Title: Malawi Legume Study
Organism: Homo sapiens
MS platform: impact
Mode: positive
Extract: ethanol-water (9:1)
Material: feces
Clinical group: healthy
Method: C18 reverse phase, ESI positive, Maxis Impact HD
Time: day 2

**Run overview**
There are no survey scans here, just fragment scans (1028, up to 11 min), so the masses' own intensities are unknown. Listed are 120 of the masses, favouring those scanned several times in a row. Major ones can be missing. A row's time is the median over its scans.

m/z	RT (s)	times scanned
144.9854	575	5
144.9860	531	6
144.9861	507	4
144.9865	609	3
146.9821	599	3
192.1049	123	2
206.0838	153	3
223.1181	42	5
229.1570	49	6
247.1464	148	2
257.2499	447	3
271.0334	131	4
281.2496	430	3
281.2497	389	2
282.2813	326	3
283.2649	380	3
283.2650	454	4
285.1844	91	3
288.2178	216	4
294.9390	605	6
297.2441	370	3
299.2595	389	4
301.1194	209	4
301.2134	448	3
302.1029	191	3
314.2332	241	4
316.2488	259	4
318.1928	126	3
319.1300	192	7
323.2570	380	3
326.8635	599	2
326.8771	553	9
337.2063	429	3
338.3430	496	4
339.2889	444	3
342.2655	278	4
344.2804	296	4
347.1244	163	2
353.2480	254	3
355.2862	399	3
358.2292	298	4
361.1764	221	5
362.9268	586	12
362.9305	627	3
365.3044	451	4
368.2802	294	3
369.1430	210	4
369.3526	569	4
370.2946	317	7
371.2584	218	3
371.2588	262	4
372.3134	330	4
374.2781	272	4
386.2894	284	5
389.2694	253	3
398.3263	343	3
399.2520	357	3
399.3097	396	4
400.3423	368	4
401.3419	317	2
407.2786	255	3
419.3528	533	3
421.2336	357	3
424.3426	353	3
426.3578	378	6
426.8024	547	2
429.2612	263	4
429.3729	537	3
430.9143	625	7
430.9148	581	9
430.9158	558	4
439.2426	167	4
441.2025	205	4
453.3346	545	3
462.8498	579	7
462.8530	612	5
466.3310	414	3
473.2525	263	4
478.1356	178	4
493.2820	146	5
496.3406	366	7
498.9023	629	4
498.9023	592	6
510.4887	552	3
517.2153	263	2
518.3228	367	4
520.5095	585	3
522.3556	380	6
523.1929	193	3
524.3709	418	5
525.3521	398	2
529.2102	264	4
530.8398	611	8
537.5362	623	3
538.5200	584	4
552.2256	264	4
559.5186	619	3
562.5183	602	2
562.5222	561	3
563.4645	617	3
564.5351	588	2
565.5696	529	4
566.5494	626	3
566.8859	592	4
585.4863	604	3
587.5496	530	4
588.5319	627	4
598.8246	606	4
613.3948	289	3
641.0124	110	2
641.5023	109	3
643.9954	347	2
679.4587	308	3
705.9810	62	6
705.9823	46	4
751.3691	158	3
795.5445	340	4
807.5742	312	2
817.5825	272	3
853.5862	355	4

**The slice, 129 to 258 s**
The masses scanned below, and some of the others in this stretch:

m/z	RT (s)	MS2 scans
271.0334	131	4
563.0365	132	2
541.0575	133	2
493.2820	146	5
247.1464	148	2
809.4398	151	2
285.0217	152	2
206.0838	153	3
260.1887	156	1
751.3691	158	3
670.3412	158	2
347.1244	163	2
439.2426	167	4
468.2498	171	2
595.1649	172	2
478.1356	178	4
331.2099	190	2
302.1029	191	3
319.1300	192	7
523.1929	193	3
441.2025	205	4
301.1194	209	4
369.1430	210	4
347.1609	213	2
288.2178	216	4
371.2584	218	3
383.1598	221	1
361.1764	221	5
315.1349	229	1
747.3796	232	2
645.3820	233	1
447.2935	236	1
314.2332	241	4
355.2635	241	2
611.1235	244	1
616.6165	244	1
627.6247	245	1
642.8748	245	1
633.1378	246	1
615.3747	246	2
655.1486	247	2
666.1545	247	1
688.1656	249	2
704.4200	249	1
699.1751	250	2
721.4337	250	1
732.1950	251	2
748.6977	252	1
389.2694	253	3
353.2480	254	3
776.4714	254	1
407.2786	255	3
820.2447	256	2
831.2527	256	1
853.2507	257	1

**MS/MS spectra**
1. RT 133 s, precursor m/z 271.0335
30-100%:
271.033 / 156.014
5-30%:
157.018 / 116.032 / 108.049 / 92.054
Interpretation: [M+H]+ of sulfamethizole (C9H10N4O2S2); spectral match. Cc1nnc(NS(=O)(=O)c2ccc(N)cc2)s1. Class: Benzene and substituted derivatives.

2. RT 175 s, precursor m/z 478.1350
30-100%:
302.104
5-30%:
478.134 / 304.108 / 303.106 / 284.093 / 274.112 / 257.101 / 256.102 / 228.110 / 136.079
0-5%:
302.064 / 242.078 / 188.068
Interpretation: Ion formula C22H24NO11+; adduct and structure open. (p = 0.94).
Annotated peaks: 257.101 C12H17O6+; 284.093 C16H14NO4+ (C6H10O7 lost); 302.064 C15H12NO6+ (C7H12O5 lost); 302.104 C16H16NO5+ (C6H8O6 lost); 478.134 precursor

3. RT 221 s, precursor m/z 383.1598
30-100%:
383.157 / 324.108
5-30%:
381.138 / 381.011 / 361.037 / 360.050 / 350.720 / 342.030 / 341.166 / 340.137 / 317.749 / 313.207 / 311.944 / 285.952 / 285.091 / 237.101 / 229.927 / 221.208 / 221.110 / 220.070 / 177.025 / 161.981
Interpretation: Ion formula C19H24N2NaO5+; adduct and structure open. This ion alone may not settle the call.

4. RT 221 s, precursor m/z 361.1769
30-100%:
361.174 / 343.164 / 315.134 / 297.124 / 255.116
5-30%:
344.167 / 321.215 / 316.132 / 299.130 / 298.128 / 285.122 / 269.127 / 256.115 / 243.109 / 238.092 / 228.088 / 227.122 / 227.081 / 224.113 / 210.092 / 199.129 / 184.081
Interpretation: Likely formula C19H24N2O5 ([M+H]+, ion C19H25N2O5+). (p = 0.91).
Annotated peaks: 210.092 C14H12NO+ (C5H13NO4 lost); 227.081 C13H11N2O2+ (C6H14O3 lost); 228.088 C10H14NO5+ (C9H11N lost); 269.127 C16H17N2O2+ (C3H8O3 lost); 285.122 C16H17N2O3+ (C3H8O2 lost); 297.124 C17H17N2O3+; 315.134 C17H19N2O4+ (C2H6O lost); 343.164 C19H23N2O4+ (H2O lost); 361.174 precursor

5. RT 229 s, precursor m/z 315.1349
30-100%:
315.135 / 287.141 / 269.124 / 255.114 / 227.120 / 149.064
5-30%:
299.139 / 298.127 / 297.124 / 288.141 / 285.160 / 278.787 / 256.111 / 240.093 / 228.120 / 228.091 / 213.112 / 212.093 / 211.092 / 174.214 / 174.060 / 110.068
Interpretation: Likely formula C17H18N2O4 ([M+H]+, ion C17H19N2O4+).

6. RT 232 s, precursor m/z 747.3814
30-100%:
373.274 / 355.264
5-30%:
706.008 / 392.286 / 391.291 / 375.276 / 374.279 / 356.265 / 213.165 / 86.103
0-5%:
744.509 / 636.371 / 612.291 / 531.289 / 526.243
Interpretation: Likely formula C36H58O16 ([M+H]+, ion C36H59O16+). (p = 0.94).
Annotated peaks: 213.165 C16H21+; 355.264 C24H35O2+; 373.274 C24H37O3+
Ranked candidates for C36H58O16 [M+H]+: CC(CCC(=O)O)C1CCC2C3C(O)CC4CC(OC5OC(C(=O)O)C(OC6OC(CO)C(O)C(O)C6O)C(O)C5O)CCC4(C)C3CC(O)C12C (in silico) (0.09); CC(CCC(=O)O)C1CCC2C3C(O)CC4CC(OC5OC(C(=O)O)C(O)C(OC6OC(CO)C(O)C(O)C6O)C5O)CCC4(C)C3CC(O)C12C (in silico) (0.07); not listed (0.84)

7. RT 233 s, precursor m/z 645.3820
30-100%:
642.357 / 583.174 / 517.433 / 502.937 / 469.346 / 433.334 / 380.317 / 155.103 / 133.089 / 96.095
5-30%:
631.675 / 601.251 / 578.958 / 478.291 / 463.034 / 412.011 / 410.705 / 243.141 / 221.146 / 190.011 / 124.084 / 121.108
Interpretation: Precursor loses C6H8O6 to 469.346.

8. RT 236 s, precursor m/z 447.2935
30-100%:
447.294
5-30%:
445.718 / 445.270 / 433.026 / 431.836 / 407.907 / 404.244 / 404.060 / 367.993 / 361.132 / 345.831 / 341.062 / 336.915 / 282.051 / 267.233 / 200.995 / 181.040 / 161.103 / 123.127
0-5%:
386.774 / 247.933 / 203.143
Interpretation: Tentative composition C21H44NaO8+. This ion alone may not settle the call.

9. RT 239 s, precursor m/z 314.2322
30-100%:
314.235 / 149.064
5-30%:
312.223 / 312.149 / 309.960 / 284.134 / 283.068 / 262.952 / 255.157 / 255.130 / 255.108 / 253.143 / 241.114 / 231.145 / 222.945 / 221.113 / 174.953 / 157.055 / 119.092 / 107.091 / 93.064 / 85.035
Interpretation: Ion formula C17H32NO4+; adduct and structure open. This scan alone may not settle the call. Much of the strong signal is not assigned to this ion.

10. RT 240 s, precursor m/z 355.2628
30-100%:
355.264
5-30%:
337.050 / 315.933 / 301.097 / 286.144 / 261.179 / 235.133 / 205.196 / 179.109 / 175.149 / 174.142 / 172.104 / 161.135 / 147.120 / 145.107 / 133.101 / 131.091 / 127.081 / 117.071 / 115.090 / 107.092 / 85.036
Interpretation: Tentative composition C24H35O2+.

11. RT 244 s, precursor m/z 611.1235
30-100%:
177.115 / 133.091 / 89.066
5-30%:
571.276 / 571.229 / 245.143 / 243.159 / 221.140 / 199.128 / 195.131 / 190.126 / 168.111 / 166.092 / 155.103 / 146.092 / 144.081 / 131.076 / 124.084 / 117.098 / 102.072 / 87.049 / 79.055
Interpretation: Not annotated.

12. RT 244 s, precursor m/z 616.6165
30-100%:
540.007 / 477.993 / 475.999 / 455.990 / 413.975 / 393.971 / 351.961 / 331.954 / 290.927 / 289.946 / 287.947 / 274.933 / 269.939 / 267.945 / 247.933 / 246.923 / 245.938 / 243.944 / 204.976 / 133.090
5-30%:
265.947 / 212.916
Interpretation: Reads as inorganic or metal-containing ion. (p = 0.80)

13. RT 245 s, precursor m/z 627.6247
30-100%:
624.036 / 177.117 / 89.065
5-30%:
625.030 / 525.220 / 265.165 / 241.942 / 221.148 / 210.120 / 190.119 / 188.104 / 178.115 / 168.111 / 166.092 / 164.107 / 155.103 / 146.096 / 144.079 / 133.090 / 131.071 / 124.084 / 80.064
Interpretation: Not annotated.

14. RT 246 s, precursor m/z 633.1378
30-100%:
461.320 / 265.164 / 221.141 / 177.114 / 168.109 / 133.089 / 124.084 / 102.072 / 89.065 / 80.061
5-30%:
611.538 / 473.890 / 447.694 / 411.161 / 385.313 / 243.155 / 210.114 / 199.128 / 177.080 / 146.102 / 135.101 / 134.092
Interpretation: Unknown.

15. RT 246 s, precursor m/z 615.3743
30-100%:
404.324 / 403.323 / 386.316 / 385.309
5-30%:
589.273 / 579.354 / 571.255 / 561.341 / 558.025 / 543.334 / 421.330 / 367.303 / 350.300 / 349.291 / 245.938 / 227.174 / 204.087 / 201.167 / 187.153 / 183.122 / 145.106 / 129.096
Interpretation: Likely formula C32H54O11 ([M+H]+, ion C32H55O11+). (p = 0.71). Likely class: Steroids and steroid derivatives.
Annotated peaks: 385.309 C26H41O2+; 403.323 C26H43O3+; 421.330 C26H45O4+ (C6H10O7 lost); 543.334 C32H47O7+; 561.341 C32H49O8+ (3 H2O lost); 579.354 C32H51O9+ (2 H2O lost)

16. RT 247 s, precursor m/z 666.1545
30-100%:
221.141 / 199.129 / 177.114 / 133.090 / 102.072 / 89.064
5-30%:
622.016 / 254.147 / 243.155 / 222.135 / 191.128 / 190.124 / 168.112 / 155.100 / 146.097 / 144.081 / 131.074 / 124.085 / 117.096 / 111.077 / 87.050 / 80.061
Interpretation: Unknown.

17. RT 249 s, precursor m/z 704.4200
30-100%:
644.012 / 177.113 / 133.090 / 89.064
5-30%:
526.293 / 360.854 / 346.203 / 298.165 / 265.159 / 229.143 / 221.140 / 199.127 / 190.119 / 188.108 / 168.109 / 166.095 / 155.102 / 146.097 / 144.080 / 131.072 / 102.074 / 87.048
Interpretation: No annotation.

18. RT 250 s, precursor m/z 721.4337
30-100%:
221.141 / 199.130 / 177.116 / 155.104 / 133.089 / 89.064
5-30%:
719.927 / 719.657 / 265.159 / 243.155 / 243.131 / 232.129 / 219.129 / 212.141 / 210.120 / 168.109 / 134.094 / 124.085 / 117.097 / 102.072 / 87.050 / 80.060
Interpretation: Tentative composition C36H65O14+. This scan alone may not settle the call. Much of the strong signal is not assigned to this ion.

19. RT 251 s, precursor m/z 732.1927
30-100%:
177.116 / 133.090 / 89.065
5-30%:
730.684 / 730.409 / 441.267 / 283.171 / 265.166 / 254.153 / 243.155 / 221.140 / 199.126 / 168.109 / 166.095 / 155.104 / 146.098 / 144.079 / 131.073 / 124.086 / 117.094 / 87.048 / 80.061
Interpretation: Tentative composition C37H34NO15+. This scan alone may not settle the call.

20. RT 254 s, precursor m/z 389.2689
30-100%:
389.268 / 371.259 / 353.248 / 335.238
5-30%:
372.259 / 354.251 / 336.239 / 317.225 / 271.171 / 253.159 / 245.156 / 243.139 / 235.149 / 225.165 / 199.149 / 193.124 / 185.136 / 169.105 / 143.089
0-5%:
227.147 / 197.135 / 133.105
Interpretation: Likely 7-Ketodeoxycholic acid, CC(CCC(=O)O)C1CCC2C3C(=O)CC4CC(O)CCC4(C)C3CC(O)C12C (C24H38O5, [M+H-H2O]+). (p = 0.71). Likely class: Steroids and steroid derivatives.
Annotated peaks: 199.149 C15H19+ (C9H18O4 lost); 225.165 C17H21+ (C7H16O4 lost); 243.139 C16H19O2+ (C8H18O2 lost); 271.171 C18H23O2+ (C6H14O2 lost); 317.225 C24H29+; 335.238 C24H31O+ (3 H2O lost); 353.248 C24H33O2+ (2 H2O lost); 371.259 C24H35O3+ (H2O lost); 389.268 precursor
Ranked candidates: 7-Ketodeoxycholic acid, CC(CCC(=O)O)C1CCC2C3C(=O)CC4CC(O)CCC4(C)C3CC(O)C12C as [M+H-H2O]+ (0.71); CC(CCC(=O)O)C1CCC2C3=CCC4CC(O)CCC4(C)C3=CC(O)C21C as [M+H]+ (0.04); not listed (0.25)

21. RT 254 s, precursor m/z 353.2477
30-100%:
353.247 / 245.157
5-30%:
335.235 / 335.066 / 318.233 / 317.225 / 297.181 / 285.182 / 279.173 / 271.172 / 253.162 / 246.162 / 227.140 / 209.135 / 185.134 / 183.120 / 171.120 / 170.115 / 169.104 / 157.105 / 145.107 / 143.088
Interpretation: Tentative composition C24H33O2+. May be an in-source fragment.

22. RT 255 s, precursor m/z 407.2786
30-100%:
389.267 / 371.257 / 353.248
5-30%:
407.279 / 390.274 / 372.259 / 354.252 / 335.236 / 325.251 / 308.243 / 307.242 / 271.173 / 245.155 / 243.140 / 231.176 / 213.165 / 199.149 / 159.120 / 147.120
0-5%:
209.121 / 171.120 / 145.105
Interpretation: Elutes with scan 20, and together they fit one molecule, C24H38O5, as [M+H-H2O]+ there and [M+H]+ here. Going by this scan only: Level 3: C24H38O5 | [M+H]+ | 3-alpha-7-beta-12-keto or isomer | CC(CCC(=O)O)C1CCC2C3C(O)CC4CC(O)CCC4(C)C3CC(=O)C12C Alternative with the same formula: 7-Ketodeoxycholic acid (CC(CCC(=O)O)C1CCC2C3C(=O)CC4CC(O)CCC4(C)C3CC(O)C12C).
Annotated peaks: 199.149 C15H19+; 213.165 C16H21+ (C8H18O5 lost); 231.176 C16H23O+ (C8H16O4 lost); 245.155 C16H21O2+ (C8H18O3 lost); 307.242 C23H31+; 353.248 C24H33O2+ (3 H2O lost); 407.279 precursor

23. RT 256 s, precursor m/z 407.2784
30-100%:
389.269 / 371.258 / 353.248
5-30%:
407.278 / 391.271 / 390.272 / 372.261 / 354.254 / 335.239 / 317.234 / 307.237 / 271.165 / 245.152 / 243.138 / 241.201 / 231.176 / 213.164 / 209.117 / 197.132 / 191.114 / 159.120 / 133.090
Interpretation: Comes out with scan 20, and the two masses fit one molecule, C24H38O5, as [M+H-H2O]+ there and [M+H]+ here. Without that clue: Tentatively 3-alpha-7-beta-12-keto, CC(CCC(=O)O)C1CCC2C3C(O)CC4CC(O)CCC4(C)C3CC(=O)C12C (C24H38O5, [M+H]+). (p = 0.55). Likely class: Steroids and steroid derivatives.
Annotated peaks: 197.132 C15H17+; 209.117 C12H17O3+ (C12H22O2 lost); 213.164 C16H21+ (C8H18O5 lost); 245.152 C16H21O2+ (C8H18O3 lost); 317.234 C17H33O5+ (C7H6 lost); 335.239 C24H31O+; 353.248 C24H33O2+ (3 H2O lost); 371.258 C24H35O3+ (2 H2O lost); 389.269 C24H37O4+ (H2O lost); 407.278 precursor
Ranked candidates for C24H38O5 [M+H]+: 3-alpha-7-beta-12-keto, CC(CCC(=O)O)C1CCC2C3C(O)CC4CC(O)CCC4(C)C3CC(=O)C12C (0.55); 3alpha,12beta-Dihydroxy-11-oxo-5beta-cholan-24-oic Acid, CC(CCC(=O)O)C1CCC2C3CCC4CC(O)CCC4(C)C3C(=O)C(O)C12C (0.05); CC(CCC(=O)O)C1CC(=O)C2C3CCC4CC(O)CCC4(C)C3CC(O)C12C (0.04); not listed (0.36)

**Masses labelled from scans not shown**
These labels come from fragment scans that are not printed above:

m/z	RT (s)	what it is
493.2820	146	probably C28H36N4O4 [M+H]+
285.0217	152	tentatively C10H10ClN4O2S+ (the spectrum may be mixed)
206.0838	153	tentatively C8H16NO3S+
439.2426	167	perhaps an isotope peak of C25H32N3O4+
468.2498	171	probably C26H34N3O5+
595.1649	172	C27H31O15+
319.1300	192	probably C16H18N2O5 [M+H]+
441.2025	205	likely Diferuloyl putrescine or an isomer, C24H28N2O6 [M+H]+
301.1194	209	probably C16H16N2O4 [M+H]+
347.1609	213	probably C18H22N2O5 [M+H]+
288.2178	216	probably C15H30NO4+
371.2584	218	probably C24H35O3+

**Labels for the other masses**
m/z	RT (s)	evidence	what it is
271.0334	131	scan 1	putatively sulfamethizole, C9H10N4O2S2 [M+H]+, often an added standard
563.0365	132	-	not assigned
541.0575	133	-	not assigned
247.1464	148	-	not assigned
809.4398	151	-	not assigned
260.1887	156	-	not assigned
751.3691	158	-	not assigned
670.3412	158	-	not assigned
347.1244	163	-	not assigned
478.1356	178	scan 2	C22H24NO11+
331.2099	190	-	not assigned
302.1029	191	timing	probably [M+H-NH3]+ of the molecule that gives 319.1300 (C16H18N2O5)
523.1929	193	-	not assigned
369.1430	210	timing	probably [M+Na]+ of the molecule that gives 347.1609 (C18H22N2O5)
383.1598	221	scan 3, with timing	probably [M+Na]+ of the molecule that gives 361.1764 (C19H24N2O5)
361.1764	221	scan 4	probably C19H24N2O5 [M+H]+
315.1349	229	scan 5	probably C17H18N2O4 [M+H]+
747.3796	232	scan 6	probably C36H58O16 [M+H]+
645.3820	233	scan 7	not assigned
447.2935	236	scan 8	tentatively C21H44NaO8+
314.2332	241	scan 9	probably C17H32NO4+ (the spectrum may be mixed)
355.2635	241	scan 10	tentatively C24H35O2+
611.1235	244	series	probably a PEG-type polymer or detergent, one of a series with steps of C2H4O
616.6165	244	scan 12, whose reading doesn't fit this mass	not assigned
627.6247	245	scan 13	not assigned
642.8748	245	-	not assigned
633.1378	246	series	probably a PEG-type polymer or detergent, one of a series with steps of C2H4O
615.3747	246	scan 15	probably C32H54O11 [M+H]+
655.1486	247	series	probably a PEG-type polymer or detergent, one of a series with steps of C2H4O
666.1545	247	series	probably a PEG-type polymer or detergent, one of a series with steps of C2H4O
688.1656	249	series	probably a PEG-type polymer or detergent, one of a series with steps of C2H4O
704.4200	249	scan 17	not assigned
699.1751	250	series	probably a PEG-type polymer or detergent, one of a series with steps of C2H4O
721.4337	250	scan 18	tentatively C36H65O14+ (the spectrum may be mixed)
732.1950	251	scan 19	tentatively C37H34NO15+, in a PEG-type series, so probably a contaminant
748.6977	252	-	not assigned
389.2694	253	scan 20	likely 7-Ketodeoxycholic acid, C24H38O5 [M+H-H2O]+
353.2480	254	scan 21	tentatively C24H33O2+
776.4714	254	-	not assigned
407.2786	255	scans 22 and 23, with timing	tentatively 3-alpha-7-beta-12-keto or an isomer, C24H38O5 [M+H]+, though it may just be [M+H]+ of the molecule that gives 389.2694 (likely 7-Ketodeoxycholic acid)
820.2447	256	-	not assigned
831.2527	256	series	probably a PEG-type polymer or detergent, one of a series with steps of C2H4O
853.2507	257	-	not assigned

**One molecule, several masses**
- At 192 s, 2 masses probably come from one molecule, C16H18N2O5: 319.1300 [M+H]+ and 302.1029 [M+H-NH3]+.
- At 213 s, 2 masses probably come from one molecule, C18H22N2O5: 347.1609 [M+H]+ and 369.1430 [M+Na]+.
- At 221 s, 2 masses probably come from one molecule, C19H24N2O5: 361.1764 [M+H]+ and 383.1598 [M+Na]+.